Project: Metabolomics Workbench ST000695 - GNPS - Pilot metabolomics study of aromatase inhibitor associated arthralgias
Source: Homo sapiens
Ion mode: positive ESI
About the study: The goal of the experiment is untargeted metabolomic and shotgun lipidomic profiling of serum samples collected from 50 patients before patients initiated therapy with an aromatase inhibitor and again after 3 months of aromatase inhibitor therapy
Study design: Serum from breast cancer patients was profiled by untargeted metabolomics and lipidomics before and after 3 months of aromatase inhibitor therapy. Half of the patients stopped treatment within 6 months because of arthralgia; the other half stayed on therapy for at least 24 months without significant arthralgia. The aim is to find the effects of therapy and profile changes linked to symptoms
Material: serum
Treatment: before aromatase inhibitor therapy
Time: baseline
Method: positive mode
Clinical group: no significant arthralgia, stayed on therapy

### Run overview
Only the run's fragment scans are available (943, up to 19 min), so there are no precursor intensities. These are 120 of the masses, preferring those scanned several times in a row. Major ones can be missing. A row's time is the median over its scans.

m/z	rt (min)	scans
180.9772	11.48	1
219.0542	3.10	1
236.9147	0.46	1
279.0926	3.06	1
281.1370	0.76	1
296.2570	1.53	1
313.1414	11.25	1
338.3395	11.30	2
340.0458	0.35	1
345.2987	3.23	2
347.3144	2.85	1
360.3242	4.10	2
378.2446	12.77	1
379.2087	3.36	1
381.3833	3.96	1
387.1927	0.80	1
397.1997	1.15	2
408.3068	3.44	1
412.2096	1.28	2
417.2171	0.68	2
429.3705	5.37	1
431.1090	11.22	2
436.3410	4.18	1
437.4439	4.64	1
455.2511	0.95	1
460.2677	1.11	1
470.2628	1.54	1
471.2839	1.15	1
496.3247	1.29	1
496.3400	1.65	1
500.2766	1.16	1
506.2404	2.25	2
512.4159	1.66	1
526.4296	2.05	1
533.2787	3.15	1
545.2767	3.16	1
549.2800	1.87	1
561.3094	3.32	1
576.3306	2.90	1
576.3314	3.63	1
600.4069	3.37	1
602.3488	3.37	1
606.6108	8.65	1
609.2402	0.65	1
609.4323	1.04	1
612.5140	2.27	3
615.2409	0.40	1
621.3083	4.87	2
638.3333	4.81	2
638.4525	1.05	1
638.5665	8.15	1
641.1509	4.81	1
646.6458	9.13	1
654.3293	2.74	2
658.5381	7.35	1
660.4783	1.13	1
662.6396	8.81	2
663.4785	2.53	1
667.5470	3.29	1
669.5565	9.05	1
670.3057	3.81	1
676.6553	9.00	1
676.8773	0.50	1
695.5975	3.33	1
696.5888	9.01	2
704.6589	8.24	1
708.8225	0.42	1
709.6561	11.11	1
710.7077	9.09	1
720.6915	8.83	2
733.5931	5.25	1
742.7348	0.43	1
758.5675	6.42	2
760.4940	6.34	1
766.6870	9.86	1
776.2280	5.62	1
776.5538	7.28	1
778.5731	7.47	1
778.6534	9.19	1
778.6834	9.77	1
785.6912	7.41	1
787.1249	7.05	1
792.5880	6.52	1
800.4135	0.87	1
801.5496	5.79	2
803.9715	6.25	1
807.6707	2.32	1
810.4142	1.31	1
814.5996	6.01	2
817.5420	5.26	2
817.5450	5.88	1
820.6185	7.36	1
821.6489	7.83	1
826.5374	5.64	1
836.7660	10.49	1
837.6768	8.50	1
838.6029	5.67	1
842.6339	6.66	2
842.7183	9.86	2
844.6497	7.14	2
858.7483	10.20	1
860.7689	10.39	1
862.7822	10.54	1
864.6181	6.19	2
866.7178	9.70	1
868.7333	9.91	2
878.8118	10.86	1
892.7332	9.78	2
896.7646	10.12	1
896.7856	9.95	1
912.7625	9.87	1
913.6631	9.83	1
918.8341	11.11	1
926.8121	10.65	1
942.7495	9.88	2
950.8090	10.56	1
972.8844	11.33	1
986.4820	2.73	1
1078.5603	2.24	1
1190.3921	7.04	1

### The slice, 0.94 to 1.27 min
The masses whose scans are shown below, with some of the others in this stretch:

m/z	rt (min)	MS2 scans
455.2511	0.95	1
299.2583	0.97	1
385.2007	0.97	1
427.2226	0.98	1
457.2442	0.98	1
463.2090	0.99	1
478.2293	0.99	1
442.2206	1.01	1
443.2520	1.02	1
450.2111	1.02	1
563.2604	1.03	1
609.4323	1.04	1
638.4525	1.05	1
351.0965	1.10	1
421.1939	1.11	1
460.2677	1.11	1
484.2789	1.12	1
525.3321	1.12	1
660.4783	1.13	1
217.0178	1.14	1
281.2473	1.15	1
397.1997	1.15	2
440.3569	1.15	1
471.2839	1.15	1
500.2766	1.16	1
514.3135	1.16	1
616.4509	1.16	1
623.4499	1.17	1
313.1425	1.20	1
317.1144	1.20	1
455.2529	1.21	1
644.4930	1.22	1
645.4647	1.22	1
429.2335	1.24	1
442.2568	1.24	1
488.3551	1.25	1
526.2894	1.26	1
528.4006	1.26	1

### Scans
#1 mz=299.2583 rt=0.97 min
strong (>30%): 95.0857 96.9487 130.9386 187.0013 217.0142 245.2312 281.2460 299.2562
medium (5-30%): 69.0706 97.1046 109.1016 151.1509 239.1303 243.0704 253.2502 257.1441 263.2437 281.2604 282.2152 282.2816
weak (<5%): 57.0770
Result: Ion C18H35O3+, likely [M+H]+ of C18H34O3; structure open.

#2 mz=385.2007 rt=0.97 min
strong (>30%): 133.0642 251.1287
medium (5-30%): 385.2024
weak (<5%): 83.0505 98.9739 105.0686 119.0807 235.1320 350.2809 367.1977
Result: Ion C23H29O5+, likely [M+H]+ of C23H28O5; structure open. Confidence 0.86.

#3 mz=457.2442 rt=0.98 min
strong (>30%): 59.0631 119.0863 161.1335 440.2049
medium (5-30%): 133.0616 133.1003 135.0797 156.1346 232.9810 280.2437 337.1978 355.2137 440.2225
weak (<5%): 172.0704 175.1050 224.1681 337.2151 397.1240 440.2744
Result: Small ions: 161.1335 C12H17+, 119.0863 C9H11+.

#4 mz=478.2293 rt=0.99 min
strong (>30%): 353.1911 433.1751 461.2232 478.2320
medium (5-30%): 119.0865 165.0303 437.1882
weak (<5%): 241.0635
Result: Losses from the precursor: C2H7N to 433.1751. Small ions: 119.0865 C9H11+.

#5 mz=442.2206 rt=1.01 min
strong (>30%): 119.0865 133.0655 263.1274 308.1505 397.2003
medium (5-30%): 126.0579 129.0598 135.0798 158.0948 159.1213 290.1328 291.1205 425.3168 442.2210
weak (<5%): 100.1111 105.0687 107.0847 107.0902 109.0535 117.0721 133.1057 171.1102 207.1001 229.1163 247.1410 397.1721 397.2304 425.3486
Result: Losses from the precursor: CH3NO to 397.2003. Small ions: 119.0865 C9H11+.

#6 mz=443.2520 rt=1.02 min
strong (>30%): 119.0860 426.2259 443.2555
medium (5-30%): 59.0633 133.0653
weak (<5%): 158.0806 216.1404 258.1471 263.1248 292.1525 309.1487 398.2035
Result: Candidate ion formulas, none certain: C23H36N2NaO5+, score 0.09. Small ions: 119.0860 C9H11+.

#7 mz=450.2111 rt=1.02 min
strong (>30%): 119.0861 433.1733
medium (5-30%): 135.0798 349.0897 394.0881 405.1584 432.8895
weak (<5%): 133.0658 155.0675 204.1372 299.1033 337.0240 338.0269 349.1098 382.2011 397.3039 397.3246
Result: Candidate ion formulas, none certain: C23H32NO8+, score 0.30. Small ions: 119.0861 C9H11+.

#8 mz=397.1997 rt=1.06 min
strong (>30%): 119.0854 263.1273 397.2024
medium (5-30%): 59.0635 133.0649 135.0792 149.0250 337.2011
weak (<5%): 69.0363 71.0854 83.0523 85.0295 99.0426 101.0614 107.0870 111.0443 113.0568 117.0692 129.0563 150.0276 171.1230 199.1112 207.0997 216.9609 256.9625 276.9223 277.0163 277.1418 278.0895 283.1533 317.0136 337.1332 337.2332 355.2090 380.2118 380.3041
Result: Best ion formula, uncertain: C24H29O5+. This scan alone may not settle the call. Confidence 0.90.
Possible structures for C24H30O6 [M+H-H2O]+ (probability):
- 0.17 Dimethyldibenzylidene sorbitol, Cc1ccc(C2OC3COC(c4ccc(C)c(C)c4)OC3C(C(O)CO)O2)cc1C
- 0.06 Cc1ccc(C)c(C2OC3COC(c4cc(C)ccc4C)OC3C(C(O)CO)O2)c1
- 0.77 none of these

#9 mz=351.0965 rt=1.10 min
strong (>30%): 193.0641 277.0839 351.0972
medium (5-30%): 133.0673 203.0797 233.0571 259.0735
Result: Best ion formula, uncertain: C19H20KO4+. Another ion of the same compound would help confirm this.

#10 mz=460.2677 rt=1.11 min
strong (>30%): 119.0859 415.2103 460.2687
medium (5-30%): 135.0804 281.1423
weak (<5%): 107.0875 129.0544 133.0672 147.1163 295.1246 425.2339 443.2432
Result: Best ion formula, uncertain: C26H38NO6+. Confidence 0.59.

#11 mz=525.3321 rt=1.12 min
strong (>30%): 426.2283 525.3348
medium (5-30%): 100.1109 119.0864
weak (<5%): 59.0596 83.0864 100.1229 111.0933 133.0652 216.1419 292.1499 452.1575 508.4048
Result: Best ion formula, uncertain: C32H41N6O+. Confidence 0.76.
Possible structures for C32H40N6O [M+H]+ (probability):
- 0.13 Cc1c(CN2CCCC(C)C2)[nH]c2c(=O)n(-c3cccc(C4(c5nncn5C)CC(C)C4)c3)cc(C3CC3)c12
- 0.12 CC1CCCN(Cc2cc3c(C4CC4)cn(-c4cccc(C5(Cc6nncn6C)CC(C)C5)c4)c(=O)c3[nH]2)C1
- 0.04 CC1CCCN(Cc2cc3c(C4CC4)cn(-c4cccc(C5(c6nncn6C)CC(C)C5)c4)c(=O)c3n2C)C1
- 0.71 none of these

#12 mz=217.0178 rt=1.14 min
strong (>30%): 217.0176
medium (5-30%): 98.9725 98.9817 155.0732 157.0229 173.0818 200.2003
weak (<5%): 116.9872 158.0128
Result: Likely metal adduct ion. Confidence 0.62.

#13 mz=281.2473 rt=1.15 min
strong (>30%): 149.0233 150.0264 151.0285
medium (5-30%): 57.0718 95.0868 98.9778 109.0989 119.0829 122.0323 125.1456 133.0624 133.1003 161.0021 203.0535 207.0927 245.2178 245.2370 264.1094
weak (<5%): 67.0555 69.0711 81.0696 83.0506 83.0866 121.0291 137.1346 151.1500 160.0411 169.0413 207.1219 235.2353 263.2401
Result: The ion is C18H33O2+. This scan alone may not settle the call. Much of the strong signal is not assigned to this ion.

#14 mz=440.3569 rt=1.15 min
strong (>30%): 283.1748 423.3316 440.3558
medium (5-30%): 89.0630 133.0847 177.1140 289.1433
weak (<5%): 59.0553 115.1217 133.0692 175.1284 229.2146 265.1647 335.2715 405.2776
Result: Ion C22H50NO7+, likely [M+NH4]+ of C22H46O7; structure open. This scan alone may not settle the call. Confidence 0.78.
Possible structures for C22H46O7 [M+NH4]+ (probability):
- 0.35 CCCCCCCCCCOCCOCCOCCOCCOCCOCCO
- 0.04 CC(C)CCCCCCCOCCOCCOCCOCCOCCOCCO
- 0.61 none of these

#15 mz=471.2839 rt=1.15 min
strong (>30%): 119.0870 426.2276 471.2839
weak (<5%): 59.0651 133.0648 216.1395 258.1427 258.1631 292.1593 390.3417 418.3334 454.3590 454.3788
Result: Candidate ion formulas, none certain: C27H39N2O5+, score 0.18. Losses from the precursor: C2H7N to 426.2276. Small ions: 119.0870 C9H11+.

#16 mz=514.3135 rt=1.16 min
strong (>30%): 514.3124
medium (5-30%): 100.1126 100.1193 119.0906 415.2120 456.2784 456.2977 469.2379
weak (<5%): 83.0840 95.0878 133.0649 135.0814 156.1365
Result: Small ions: 135.0814 C9H11O+, 100.1126 C6H14N+.

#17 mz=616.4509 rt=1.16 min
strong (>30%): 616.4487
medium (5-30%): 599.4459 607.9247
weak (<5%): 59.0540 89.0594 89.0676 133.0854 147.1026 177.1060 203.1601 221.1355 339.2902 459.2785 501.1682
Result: Small ions: 147.1026 C7H15O3+, 89.0594 C4H9O2+.

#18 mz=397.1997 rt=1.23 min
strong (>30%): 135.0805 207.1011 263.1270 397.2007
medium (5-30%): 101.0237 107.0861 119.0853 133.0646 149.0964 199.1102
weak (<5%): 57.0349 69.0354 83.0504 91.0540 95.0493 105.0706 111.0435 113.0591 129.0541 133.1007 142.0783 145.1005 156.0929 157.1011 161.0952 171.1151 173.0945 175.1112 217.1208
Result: Best ion formula, uncertain: C24H29O5+. Confidence 0.58.
Possible structures for C24H30O6 [M+H-H2O]+ (probability):
- 0.10 Dimethyldibenzylidene sorbitol, Cc1ccc(C2OC3COC(c4ccc(C)c(C)c4)OC3C(C(O)CO)O2)cc1C
- 0.03 Cc1cc(C)cc(C2OC3COC(c4cc(C)cc(C)c4)OC3C(C(O)CO)O2)c1
- 0.87 none of these

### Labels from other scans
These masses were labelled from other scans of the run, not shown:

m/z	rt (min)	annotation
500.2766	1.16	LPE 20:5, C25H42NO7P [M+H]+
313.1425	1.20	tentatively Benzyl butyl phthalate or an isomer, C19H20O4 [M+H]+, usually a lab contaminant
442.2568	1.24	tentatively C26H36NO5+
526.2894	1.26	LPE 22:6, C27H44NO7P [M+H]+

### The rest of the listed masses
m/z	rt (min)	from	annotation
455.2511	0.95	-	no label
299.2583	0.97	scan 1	probably C18H34O3 [M+H]+
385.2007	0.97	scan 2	probably C23H28O5 [M+H]+
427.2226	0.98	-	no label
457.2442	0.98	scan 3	no label
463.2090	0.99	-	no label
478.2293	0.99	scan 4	no label
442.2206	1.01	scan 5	no label
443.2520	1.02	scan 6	no label
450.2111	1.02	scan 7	no label
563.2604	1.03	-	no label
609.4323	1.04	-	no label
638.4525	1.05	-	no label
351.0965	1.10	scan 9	tentatively C19H20KO4+
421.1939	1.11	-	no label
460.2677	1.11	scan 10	tentatively C26H38NO6+
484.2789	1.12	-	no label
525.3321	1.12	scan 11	tentatively C32H41N6O+
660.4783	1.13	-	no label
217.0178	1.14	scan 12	probably a metal adduct ion
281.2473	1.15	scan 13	probably C18H33O2+ (the spectrum may be mixed)
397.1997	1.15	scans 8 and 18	tentatively C24H29O5+
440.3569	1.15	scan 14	probably C22H46O7 [M+NH4]+
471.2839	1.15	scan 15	no label
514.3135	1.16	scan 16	no label
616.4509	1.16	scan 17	no label
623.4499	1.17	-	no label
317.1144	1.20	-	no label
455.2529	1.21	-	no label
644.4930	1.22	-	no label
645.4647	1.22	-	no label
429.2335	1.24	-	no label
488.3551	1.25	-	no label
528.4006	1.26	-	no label